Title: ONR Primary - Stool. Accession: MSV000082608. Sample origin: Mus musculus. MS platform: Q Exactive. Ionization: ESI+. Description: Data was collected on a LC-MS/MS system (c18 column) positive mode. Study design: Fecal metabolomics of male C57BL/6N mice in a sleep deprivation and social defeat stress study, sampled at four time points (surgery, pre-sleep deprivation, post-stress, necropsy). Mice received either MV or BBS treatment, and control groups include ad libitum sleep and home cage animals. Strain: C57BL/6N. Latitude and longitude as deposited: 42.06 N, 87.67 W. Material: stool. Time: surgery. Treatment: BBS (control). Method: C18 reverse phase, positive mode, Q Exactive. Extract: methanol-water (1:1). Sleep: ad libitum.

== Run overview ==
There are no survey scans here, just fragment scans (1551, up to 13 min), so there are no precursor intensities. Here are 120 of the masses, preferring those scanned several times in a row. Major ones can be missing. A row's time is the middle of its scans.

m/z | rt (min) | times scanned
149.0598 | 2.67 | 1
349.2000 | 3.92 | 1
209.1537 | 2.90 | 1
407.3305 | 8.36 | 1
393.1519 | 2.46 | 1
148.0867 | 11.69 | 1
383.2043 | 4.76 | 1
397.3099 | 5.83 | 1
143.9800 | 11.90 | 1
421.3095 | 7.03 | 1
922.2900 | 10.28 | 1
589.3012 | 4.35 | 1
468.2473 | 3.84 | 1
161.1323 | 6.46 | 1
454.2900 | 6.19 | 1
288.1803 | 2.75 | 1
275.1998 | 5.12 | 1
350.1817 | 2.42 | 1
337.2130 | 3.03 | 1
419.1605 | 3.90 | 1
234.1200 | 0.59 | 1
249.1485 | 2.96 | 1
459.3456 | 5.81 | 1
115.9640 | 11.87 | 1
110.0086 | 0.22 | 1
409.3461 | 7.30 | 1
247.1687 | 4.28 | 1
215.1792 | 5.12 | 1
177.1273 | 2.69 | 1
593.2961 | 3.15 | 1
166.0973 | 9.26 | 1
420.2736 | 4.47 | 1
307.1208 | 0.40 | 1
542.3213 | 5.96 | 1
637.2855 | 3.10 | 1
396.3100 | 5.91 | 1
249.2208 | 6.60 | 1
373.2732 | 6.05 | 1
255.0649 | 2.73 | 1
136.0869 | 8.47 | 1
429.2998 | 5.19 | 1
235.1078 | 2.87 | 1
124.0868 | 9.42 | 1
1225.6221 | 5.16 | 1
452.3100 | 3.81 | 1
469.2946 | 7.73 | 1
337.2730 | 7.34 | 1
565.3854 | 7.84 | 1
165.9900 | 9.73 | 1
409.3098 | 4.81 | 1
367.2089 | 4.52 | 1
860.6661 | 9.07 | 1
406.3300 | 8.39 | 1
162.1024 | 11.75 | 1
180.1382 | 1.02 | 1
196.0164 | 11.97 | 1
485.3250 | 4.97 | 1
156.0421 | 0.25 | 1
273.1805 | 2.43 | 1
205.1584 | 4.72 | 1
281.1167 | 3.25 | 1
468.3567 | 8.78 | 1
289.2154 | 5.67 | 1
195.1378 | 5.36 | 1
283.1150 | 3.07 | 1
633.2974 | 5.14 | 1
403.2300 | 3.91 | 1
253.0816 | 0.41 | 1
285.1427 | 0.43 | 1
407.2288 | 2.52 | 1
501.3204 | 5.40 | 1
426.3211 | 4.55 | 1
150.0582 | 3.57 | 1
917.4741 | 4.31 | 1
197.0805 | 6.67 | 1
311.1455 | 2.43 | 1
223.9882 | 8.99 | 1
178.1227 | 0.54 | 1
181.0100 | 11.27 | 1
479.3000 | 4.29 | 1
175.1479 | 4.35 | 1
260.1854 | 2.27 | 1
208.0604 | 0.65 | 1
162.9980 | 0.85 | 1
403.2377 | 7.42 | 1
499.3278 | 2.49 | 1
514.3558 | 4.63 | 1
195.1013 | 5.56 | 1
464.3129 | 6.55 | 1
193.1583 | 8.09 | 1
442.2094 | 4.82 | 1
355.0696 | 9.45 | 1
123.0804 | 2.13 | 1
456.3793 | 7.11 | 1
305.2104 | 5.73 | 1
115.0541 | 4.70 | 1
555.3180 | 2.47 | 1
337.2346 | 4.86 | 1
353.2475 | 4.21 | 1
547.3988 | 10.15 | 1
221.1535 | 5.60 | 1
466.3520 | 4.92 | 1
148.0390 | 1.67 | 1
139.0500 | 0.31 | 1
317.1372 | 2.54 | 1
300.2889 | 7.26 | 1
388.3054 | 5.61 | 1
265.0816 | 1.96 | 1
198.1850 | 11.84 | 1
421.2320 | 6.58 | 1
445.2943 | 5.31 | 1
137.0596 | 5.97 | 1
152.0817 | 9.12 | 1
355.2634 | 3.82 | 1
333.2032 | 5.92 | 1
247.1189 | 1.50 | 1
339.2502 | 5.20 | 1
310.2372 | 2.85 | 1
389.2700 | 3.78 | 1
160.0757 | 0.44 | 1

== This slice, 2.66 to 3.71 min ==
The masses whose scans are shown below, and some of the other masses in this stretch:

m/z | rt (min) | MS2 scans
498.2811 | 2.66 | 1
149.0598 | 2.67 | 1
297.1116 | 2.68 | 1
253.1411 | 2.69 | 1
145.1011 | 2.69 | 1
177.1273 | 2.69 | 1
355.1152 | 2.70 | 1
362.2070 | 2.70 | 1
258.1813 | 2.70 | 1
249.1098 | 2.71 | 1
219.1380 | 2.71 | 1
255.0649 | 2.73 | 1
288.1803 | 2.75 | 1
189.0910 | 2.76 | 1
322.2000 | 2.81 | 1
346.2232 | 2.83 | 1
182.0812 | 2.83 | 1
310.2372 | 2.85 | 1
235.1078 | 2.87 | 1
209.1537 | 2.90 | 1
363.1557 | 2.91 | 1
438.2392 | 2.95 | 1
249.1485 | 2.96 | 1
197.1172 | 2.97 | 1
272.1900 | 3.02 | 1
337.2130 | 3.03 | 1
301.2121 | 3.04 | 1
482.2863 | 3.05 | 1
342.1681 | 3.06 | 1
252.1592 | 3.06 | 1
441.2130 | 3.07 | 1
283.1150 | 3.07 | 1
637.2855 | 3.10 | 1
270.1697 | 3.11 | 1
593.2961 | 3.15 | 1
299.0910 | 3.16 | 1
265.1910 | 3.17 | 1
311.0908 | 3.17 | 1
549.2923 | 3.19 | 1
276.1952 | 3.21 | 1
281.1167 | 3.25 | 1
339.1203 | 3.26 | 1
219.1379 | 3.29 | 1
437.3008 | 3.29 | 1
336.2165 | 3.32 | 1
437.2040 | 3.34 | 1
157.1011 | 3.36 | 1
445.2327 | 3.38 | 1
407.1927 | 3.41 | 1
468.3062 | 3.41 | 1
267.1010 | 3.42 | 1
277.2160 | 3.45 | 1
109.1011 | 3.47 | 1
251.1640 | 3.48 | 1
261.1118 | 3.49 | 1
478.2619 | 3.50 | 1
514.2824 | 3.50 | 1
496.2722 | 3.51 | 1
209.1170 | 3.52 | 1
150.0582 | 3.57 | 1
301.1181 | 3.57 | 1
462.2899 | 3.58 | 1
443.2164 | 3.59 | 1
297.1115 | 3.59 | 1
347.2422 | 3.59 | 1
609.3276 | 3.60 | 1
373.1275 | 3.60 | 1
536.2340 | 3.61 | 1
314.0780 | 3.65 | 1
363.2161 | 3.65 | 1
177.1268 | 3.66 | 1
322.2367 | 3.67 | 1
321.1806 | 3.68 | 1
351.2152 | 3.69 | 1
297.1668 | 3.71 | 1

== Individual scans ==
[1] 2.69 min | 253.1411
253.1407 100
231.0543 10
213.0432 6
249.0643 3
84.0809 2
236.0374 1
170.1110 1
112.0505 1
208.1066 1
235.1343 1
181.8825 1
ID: By mass alone: 112.0505 C4H6N3O+, 84.0809 C5H10N+. Possible markers: 84.0809 (lysine or pipecolate immonium). No confident formula. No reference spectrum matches.

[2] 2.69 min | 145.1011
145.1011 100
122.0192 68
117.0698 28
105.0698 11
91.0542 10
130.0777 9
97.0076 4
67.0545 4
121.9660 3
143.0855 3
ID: Composition C11H13+; not identified further.

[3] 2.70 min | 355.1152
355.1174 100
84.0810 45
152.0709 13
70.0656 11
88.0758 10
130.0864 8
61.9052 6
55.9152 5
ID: By mass alone: 152.0709 C8H10NO2+, 130.0864 C6H12NO2+, 88.0758 C4H10NO+, 84.0810 C5H10N+, 70.0656 C4H8N+. Possible markers: 84.0810 (lysine or pipecolate immonium), 70.0656 (proline immonium). No confident formula. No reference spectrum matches.

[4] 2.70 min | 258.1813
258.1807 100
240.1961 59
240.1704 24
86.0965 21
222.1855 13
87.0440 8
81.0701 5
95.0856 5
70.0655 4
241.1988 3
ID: Precursor loses H2O to 240.1704. By mass alone: 95.0856 C7H11+, 87.0440 C4H7O2+, 86.0965 C5H12N+, 81.0701 C6H9+, 70.0655 C4H8N+. Possible markers: 86.0965 (leucine or isoleucine immonium). No confident formula. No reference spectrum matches.

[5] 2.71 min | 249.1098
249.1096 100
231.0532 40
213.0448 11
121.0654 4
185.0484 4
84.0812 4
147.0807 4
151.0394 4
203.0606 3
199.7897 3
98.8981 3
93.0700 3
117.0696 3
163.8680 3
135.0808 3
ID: By mass alone: 135.0808 C9H11O+, 93.0700 C7H9+, 84.0812 C5H10N+. No confident formula. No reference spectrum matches.

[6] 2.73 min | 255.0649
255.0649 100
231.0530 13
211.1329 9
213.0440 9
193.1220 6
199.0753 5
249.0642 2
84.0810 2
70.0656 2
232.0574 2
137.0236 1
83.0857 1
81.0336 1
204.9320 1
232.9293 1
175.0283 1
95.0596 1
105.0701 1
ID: By mass alone: 105.0701 C8H9+, 84.0810 C5H10N+, 83.0857 C6H11+, 81.0336 C5H5O+, 70.0656 C4H8N+. Possible markers: 84.0810 (lysine or pipecolate immonium), 70.0656 (proline immonium). No confident formula. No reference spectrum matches.

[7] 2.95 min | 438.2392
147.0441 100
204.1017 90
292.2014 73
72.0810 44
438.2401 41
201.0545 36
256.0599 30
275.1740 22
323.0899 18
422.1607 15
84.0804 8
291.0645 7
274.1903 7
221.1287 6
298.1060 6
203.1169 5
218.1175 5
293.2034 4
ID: Tentatively Dicoumaroyl Spermidine, O=C(C=Cc1ccc(O)cc1)NCCCCNCCCNC(=O)C=Cc1ccc(O)cc1 (C25H31N3O4, [M+H]+).
Chance of each structure for C25H31N3O4 [M+H]+: Dicoumaroyl Spermidine, O=C(C=Cc1ccc(O)cc1)NCCCCNCCCNC(=O)C=Cc1ccc(O)cc1 50% | O=C1CC(c2ccc(O)cc2)NCCCN(C(=O)C=Cc2ccc(O)cc2)CCCCN1 9% | O=C1CC(c2ccc(O)cc2)NCCCCN(C(=O)C=Cc2ccc(O)cc2)CCCN1 (in silico) 3% | not listed 38%
Peaks: 72.0810: C4H10N+ | 84.0804: C5H10N+ | 147.0441: C9H7O2+ | 201.0545: C12H9O3+ | 203.1169: C12H15N2O+ | 204.1017: C12H14NO2+ | 218.1175: C13H16NO2+ | 221.1287: C12H17N2O2+ | 256.0599: C14H10NO4+ | 274.1903: C16H24N3O+ | 292.2014: C16H26N3O2+ | 298.1060: C17H16NO4+ | 438.2401: precursor

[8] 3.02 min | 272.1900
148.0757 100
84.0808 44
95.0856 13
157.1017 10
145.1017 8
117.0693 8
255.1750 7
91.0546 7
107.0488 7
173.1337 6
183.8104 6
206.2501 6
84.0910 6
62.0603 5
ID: By mass alone: 95.0856 C7H11+, 84.0808 C5H10N+. Possible markers: 84.0808 (lysine or pipecolate immonium). No confident formula. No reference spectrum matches.

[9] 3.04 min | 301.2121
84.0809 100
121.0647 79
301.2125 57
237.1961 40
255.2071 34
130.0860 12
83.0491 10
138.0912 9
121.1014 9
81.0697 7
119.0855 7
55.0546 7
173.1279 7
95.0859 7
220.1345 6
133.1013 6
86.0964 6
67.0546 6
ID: C15H29N2O4+; most likely C15H28N2O4 as [M+H]+. No structure assigned. Class: Carboxylic acids and derivatives.
Chance of each structure for C15H28N2O4 [M+H]+: 6-amino-2-(9-oxononanoylamino)hexanoic acid, NCCCCC(NC(=O)CCCCCCCC=O)C(=O)O 8% | 6-amino-2-(8-oxononanoylamino)hexanoic acid, CC(=O)CCCCCCC(=O)NC(CCCCN)C(=O)O 4% | not listed 88%
Peaks: 55.0546: C4H7+ | 67.0546: C5H7+ | 81.0697: C6H9+ | 83.0491: C5H7O+ | 84.0809: C5H10N+ | 86.0964: C5H12N+ | 95.0859: C7H11+ | 119.0855: C9H11+ | 121.0647: C8H9O+ | 121.1014: C9H13+ | 130.0860: C6H12NO2+ | 133.1013: C10H13+ | 138.0912: C8H12NO+ | 173.1279: C8H17N2O2+ | 237.1961: C14H25N2O+ (CH2O2 + H2O lost) | 255.2071: C14H27N2O2+ (CH2O2 lost) | 301.2125: precursor

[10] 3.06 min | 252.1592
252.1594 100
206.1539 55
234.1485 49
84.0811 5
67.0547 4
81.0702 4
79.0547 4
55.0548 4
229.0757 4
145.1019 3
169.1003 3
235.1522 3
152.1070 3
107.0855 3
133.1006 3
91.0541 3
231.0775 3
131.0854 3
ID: Composition C14H22NO3+; not identified further.
Peaks: 55.0548: C4H7+ | 67.0547: C5H7+ | 79.0547: C6H7+ | 81.0702: C6H9+ | 84.0811: C5H10N+ | 91.0541: C7H7+ | 107.0855: C8H11+ | 131.0854: C10H11+ | 133.1006: C10H13+ | 145.1019: C11H13+ | 152.1070: C9H14NO+ | 169.1003: C13H13+ | 206.1539: C13H20NO+ (CH2O2 lost) | 234.1485: C14H20NO2+ (H2O lost) | 252.1594: precursor

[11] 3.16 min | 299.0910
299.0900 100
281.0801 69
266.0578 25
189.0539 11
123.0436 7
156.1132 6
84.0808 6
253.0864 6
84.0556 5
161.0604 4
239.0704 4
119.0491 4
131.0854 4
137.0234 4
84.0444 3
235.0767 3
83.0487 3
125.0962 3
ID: C17H15O5+; most likely C17H14O5 as [M+H]+. No structure assigned.
Peaks: 83.0487: C5H7O+ | 119.0491: C8H7O+ | 123.0436: C7H7O2+ | 131.0854: C10H11+ | 137.0234: C7H5O3+ | 161.0604: C10H9O2+ | 189.0539: C11H9O3+ | 239.0704: C15H11O3+ (C2H4O2 lost) | 253.0864: C16H13O3+ (CH2O2 lost) | 266.0578: C16H10O4+• | 281.0801: C17H13O4+ (H2O lost) | 299.0900: precursor

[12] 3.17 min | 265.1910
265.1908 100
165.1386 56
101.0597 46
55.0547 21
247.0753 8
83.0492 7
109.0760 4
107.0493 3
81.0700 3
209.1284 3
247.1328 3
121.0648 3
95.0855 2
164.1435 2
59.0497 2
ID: Ion formula probably C15H25N2O2+.
Peaks: 55.0547: C4H7+ | 59.0497: C3H7O+ | 81.0700: C6H9+ | 83.0492: C5H7O+ | 95.0855: C7H11+ | 101.0597: C5H9O2+ | 107.0493: C7H7O+ | 109.0760: C6H9N2+ | 121.0648: C8H9O+ | 164.1435: C11H18N+ | 165.1386: C10H17N2+ | 209.1284: C11H17N2O2+ (C4H8 lost) | 265.1908: precursor

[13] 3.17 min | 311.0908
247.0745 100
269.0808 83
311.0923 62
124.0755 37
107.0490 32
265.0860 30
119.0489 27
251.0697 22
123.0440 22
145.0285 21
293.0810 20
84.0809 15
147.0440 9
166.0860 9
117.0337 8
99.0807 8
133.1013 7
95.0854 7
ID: Precursor loses C2H2O to 269.0808, CH2O2 to 265.0860, C2H4O2 to 251.0697, CH2O2 + H2O to 247.0745. By mass alone: 133.1013 C10H13+, 124.0755 C7H10NO+, 123.0440 C7H7O2+, 107.0490 C7H7O+, 99.0807 C6H11O+, 95.0854 C7H11+, 84.0809 C5H10N+. Tentative formulas, best first: C10H19N2O7S+ 0.10. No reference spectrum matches.

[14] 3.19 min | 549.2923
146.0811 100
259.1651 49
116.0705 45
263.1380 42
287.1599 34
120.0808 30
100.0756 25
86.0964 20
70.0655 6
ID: Composition C27H41N4O8+; not identified further.
Peaks: 70.0655: C4H8N+ | 86.0964: C5H12N+ | 100.0756: C5H10NO+ | 116.0705: C5H10NO2+ | 120.0808: C8H10N+ | 146.0811: C6H12NO3+ | 259.1651: C12H23N2O4+ | 263.1380: C14H19N2O3+ | 287.1599: C13H23N2O5+

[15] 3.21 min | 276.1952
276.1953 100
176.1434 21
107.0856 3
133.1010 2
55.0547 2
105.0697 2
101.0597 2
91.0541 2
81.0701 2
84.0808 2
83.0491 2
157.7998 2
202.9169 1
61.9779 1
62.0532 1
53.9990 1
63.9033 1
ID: Composition C17H26NO2+; not identified further.
Peaks: 55.0547: C4H7+ | 81.0701: C6H9+ | 83.0491: C5H7O+ | 84.0808: C5H10N+ | 91.0541: C7H7+ | 101.0597: C5H9O2+ | 105.0697: C8H9+ | 107.0856: C8H11+ | 133.1010: C10H13+ | 176.1434: C12H18N+ | 276.1953: precursor

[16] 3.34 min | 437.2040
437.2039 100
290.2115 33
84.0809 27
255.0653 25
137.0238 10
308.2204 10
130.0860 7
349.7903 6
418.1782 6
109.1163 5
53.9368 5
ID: C23H30N2NaO5+; most likely C23H30N2O5 as [M+Na]+. No structure assigned. This ion alone may not settle the call.
Peaks: 84.0809: C5H10N+ | 130.0860: C6H12NO2+ | 137.0238: C7H5O3+ | 255.0653: C15H11O4+ | 290.2115: C18H28NO2+ | 437.2039: precursor

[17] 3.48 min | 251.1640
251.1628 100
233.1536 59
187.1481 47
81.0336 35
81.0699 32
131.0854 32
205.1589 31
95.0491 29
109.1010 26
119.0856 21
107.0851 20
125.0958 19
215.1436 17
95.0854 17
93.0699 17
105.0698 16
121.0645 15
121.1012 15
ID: Composition C15H23O3+; not identified further.
Chance of each structure for C15H22O3 [M+H]+: 11-(furan-2-yl)undec-9-enoic acid, O=C(O)CCCCCCCC=CCc1ccco1 19% | not listed 81%
Peaks: 81.0336: C5H5O+ | 81.0699: C6H9+ | 93.0699: C7H9+ | 95.0491: C6H7O+ | 95.0854: C7H11+ | 105.0698: C8H9+ | 107.0851: C8H11+ | 109.1010: C8H13+ | 119.0856: C9H11+ | 121.0645: C8H9O+ | 121.1012: C9H13+ | 125.0958: C8H13O+ | 131.0854: C10H11+ | 187.1481: C14H19+ (CH2O2 + H2O lost) | 205.1589: C14H21O+ (CH2O2 lost) | 215.1436: C15H19O+ (2 H2O lost) | 233.1536: C15H21O2+ (H2O lost) | 251.1628: precursor

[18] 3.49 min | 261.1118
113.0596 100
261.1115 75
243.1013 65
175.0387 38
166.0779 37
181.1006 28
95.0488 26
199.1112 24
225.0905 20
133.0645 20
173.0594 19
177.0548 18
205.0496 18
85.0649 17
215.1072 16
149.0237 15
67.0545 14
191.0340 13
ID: Composition C15H17O4+; not identified further.
Peaks: 67.0545: C5H7+ | 85.0649: C5H9O+ | 95.0488: C6H7O+ | 113.0596: C6H9O2+ | 133.0645: C9H9O+ | 149.0237: C8H5O3+ | 166.0779: C13H10+• | 173.0594: C11H9O2+ (C4H8O2 lost) | 175.0387: C10H7O3+ (C5H10O lost) | 177.0548: C10H9O3+ (C5H8O lost) | 181.1006: C14H13+ (CH4O4 lost) | 191.0340: C10H7O4+ (C5H10 lost) | 199.1112: C14H15O+ (CH2O3 lost) | 205.0496: C11H9O4+ (C4H8 lost) | 215.1072: C14H15O2+ (CH2O2 lost) | 225.0905: C15H13O2+ (2 H2O lost) | 243.1013: C15H15O3+ (H2O lost) | 261.1115: precursor

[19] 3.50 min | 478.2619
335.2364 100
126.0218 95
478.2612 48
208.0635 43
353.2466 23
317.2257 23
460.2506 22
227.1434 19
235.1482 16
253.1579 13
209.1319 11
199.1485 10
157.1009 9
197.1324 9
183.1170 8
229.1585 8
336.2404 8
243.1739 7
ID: Composition C26H40NO5S+; not identified further. Class: Steroids and steroid derivatives.
Peaks: 126.0218: C2H8NO3S+ | 157.1009: C12H13+ | 183.1170: C14H15+ | 197.1324: C15H17+ | 199.1485: C15H19+ | 208.0635: C7H14NO4S+ | 209.1319: C16H17+ | 227.1434: C16H19O+ | 229.1585: C16H21O+ | 235.1482: C18H19+ | 243.1739: C17H23O+ | 253.1579: C18H21O+ | 317.2257: C24H29+ | 335.2364: C24H31O+ | 353.2466: C24H33O2+ | 460.2506: C26H38NO4S+ (H2O lost) | 478.2612: precursor

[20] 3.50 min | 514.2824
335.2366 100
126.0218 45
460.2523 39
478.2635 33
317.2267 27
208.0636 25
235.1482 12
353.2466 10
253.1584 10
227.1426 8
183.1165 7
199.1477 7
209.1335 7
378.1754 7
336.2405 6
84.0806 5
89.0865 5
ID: Tentatively 7-oxo-taurodeoxycholate, CC(CCC(=O)NCCS(=O)(=O)O)C1CCC2C3C(=O)CC4CC(O)CCC4(C)C3CC(O)C12C (C26H43NO7S, [M+H]+).
Chance of each structure for C26H43NO7S [M+H]+: 7-oxo-taurodeoxycholate, CC(CCC(=O)NCCS(=O)(=O)O)C1CCC2C3C(=O)CC4CC(O)CCC4(C)C3CC(O)C12C 52% | not listed 48%
Peaks: 84.0806: C5H10N+ | 126.0218: C2H8NO3S+ | 183.1165: C14H15+ | 199.1477: C15H19+ | 208.0636: C7H14NO4S+ | 227.1426: C16H19O+ | 235.1482: C18H19+ | 253.1584: C18H21O+ | 317.2267: C24H29+ | 335.2366: C24H31O+ | 353.2466: C24H33O2+ | 460.2523: C26H38NO4S+ (3 H2O lost) | 478.2635: C26H40NO5S+ (2 H2O lost)

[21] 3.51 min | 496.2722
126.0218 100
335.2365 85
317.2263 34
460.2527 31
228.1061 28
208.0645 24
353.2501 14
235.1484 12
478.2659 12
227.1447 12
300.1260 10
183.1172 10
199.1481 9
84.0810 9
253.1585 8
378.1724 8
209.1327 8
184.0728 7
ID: Elutes with scan 20, and together they fit one molecule, C26H43NO7S, as [M+H]+ there and [M+H-H2O]+ here. That would make the ion C26H42NO6S+.
Chance of each structure: CC(CCC(=O)NCCS(=O)(=O)O)C1CCC2C3=CCC4CC(O)CCC4(C)C3CC(=O)C21C as [M+H]+ (in silico) 8% | 7-oxo-taurodeoxycholate, CC(CCC(=O)NCCS(=O)(=O)O)C1CCC2C3C(=O)CC4CC(O)CCC4(C)C3CC(O)C12C as [M+H-H2O]+ 5% | not listed 87%
Peaks: 84.0810: C5H10N+ | 126.0218: C2H8NO3S+ | 183.1172: C14H15+ | 199.1481: C15H19+ | 208.0645: C7H14NO4S+ | 209.1327: C16H17+ | 228.1061: C11H18NO2S+ | 235.1484: C18H19+ | 253.1585: C18H21O+ | 300.1260: C14H22NO4S+ | 317.2263: C24H29+ | 335.2365: C24H31O+ | 353.2501: C21H37O2S+ | 378.1724: C20H28NO4S+ | 460.2527: C26H38NO4S+ (2 H2O lost)

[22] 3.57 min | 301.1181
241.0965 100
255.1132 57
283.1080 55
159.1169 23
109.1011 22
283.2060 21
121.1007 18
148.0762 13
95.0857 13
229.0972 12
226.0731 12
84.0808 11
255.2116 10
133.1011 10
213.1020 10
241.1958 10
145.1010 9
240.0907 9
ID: C16H17N2O4+; most likely C16H16N2O4 as [M+H]+. No structure assigned. This scan alone may not settle the call.
Peaks: 84.0808: C5H10N+ | 95.0857: C7H11+ | 109.1011: C8H13+ | 121.1007: C9H13+ | 133.1011: C10H13+ | 145.1010: C11H13+ | 148.0762: C9H10NO+ | 159.1169: C12H15+ | 213.1020: C13H13N2O+ (C3H4O3 lost) | 226.0731: C13H10N2O2+• | 229.0972: C13H13N2O2+ (C3H4O2 lost) | 241.0965: C14H13N2O2+ (C2H4O2 lost) | 255.1132: C15H15N2O2+ (CH2O2 lost) | 283.1080: C16H15N2O3+ (H2O lost)

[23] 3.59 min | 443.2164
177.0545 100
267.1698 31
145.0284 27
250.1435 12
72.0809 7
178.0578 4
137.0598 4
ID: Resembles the [M+H]+ spectrum of Diferuloyl putrescine (COc1cc(C=CC(=O)NCCCCNC(=O)C=Cc2ccc(O)c(OC)c2)ccc1O, m/z 441.2020); the precursor differs by +H2. Ion C24H31N2O6+, neutral C24H30N2O6. Reads as two more hydrogens (a reduced form). Treat the relationship as a lead only.
Peaks: 145.0284: C9H5O2+ | 177.0545: C10H9O3+ | 250.1435: C14H20NO3+ | 267.1698: C14H23N2O3+

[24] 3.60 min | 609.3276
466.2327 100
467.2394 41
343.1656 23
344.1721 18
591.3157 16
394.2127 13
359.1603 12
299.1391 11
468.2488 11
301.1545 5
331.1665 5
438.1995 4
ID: C33H45N4O7+; most likely C33H44N4O7 as [M+H]+. No structure assigned. Class: Tetrapyrroles and derivatives.
Peaks: 299.1391: C17H19N2O3+ | 301.1545: C17H21N2O3+ | 343.1656: C19H23N2O4+ | 344.1721: C19H24N2O4+• | 359.1603: C19H23N2O5+ | 394.2127: C23H28N3O3+ | 466.2327: C26H32N3O5+ | 467.2394: C26H33N3O5+• | 468.2488: C26H34N3O5+ | 591.3157: C33H43N4O6+ (H2O lost)

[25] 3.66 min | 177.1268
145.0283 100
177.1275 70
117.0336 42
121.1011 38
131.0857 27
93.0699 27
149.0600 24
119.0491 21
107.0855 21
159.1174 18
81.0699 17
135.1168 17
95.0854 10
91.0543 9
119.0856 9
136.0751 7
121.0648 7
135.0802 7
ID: Composition C12H17O+; not identified further.
Peaks: 81.0699: C6H9+ (C6H8O lost) | 91.0543: C7H7+ (C5H10O lost) | 93.0699: C7H9+ (C5H8O lost) | 95.0854: C7H11+ (C5H6O lost) | 107.0855: C8H11+ (C4H6O lost) | 119.0491: C8H7O+ (C4H10 lost) | 119.0856: C9H11+ (C3H6O lost) | 121.0648: C8H9O+ (C4H8 lost) | 121.1011: C9H13+ (C3H4O lost) | 131.0857: C10H11+ (C2H6O lost) | 135.0802: C9H11O+ (C3H6 lost) | 135.1168: C10H15+ (C2H2O lost) | 159.1174: C12H15+ (H2O lost) | 177.1275: precursor

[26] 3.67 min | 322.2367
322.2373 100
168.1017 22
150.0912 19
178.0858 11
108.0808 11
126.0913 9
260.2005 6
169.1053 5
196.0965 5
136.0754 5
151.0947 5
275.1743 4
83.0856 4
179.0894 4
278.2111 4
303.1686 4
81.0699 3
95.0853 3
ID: Ion formula probably C19H32NO3+.
Peaks: 81.0699: C6H9+ | 83.0856: C6H11+ | 95.0853: C7H11+ | 108.0808: C7H10N+ | 126.0913: C7H12NO+ | 136.0754: C8H10NO+ | 150.0912: C9H12NO+ | 168.1017: C9H14NO2+ | 178.0858: C10H12NO2+ | 196.0965: C10H14NO3+ | 260.2005: C17H26NO+ (C2H6O2 lost) | 278.2111: C17H28NO2+ (C2H4O lost) | 322.2373: precursor

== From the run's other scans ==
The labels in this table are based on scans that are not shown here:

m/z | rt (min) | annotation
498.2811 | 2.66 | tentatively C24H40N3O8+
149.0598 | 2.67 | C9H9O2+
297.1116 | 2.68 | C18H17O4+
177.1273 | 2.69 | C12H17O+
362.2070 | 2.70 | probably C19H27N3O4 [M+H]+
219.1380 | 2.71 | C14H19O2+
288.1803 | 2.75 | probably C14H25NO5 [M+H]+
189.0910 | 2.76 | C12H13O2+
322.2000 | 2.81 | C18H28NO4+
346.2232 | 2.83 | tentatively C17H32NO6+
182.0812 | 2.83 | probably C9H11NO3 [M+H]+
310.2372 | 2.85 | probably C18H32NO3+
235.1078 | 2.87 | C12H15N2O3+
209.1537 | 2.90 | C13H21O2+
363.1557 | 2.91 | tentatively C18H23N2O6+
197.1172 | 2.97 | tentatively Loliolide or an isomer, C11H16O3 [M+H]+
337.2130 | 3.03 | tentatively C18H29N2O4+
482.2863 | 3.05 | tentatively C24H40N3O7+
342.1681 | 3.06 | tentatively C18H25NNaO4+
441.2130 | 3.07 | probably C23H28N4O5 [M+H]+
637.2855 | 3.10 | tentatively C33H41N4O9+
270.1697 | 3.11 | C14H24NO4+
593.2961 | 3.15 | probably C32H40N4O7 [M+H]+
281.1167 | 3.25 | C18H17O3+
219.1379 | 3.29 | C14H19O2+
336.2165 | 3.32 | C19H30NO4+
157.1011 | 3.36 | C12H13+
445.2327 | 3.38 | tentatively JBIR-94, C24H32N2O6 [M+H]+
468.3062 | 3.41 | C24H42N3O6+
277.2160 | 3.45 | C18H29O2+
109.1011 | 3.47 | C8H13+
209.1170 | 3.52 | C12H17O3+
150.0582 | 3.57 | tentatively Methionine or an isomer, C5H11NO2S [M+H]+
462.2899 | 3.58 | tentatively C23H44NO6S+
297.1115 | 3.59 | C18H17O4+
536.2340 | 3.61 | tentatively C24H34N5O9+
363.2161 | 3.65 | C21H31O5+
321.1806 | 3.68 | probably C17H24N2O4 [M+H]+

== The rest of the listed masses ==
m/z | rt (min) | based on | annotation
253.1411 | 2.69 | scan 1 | unassigned
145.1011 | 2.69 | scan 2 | probably C11H13+
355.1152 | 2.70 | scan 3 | unassigned
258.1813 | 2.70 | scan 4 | unassigned
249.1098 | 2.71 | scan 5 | unassigned
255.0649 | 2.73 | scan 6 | unassigned
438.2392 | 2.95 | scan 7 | tentatively Dicoumaroyl Spermidine, C25H31N3O4 [M+H]+
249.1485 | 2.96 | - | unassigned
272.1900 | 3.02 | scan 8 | unassigned
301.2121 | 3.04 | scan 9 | probably C15H28N2O4 [M+H]+
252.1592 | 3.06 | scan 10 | C14H22NO3+
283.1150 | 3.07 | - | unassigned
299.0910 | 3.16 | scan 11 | probably C17H14O5 [M+H]+
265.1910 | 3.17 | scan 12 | tentatively C15H25N2O2+
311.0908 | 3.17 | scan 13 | unassigned
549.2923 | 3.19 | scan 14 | C27H41N4O8+
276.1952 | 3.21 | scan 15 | C17H26NO2+
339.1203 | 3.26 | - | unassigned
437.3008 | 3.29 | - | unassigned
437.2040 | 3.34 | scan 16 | probably C23H30N2O5 [M+Na]+
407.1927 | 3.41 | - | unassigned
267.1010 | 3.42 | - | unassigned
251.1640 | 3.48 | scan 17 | C15H23O3+
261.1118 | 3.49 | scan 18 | C15H17O4+
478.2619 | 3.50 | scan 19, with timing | probably [M+H-2H2O]+ of the molecule that gives 514.2824 (tentatively 7-oxo-taurodeoxycholate)
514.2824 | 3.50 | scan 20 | tentatively 7-oxo-taurodeoxycholate, C26H43NO7S [M+H]+
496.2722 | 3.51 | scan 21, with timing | probably [M+H-H2O]+ of the molecule that gives 514.2824 (tentatively 7-oxo-taurodeoxycholate)
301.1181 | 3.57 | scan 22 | probably C16H16N2O4 [M+H]+
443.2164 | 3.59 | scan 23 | probably C24H30N2O6 [M+H]+
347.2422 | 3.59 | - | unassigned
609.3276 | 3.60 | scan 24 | probably C33H44N4O7 [M+H]+
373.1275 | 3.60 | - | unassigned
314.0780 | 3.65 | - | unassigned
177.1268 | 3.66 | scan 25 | C12H17O+
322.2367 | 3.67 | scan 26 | tentatively C19H32NO3+
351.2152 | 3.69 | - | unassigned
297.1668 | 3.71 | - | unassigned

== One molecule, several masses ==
- At 3.50 min, 3 masses probably come from one molecule, tentatively 7-oxo-taurodeoxycholate (C26H43NO7S): 514.2824 [M+H]+, 496.2722 [M+H-H2O]+ and 478.2619 [M+H-2H2O]+.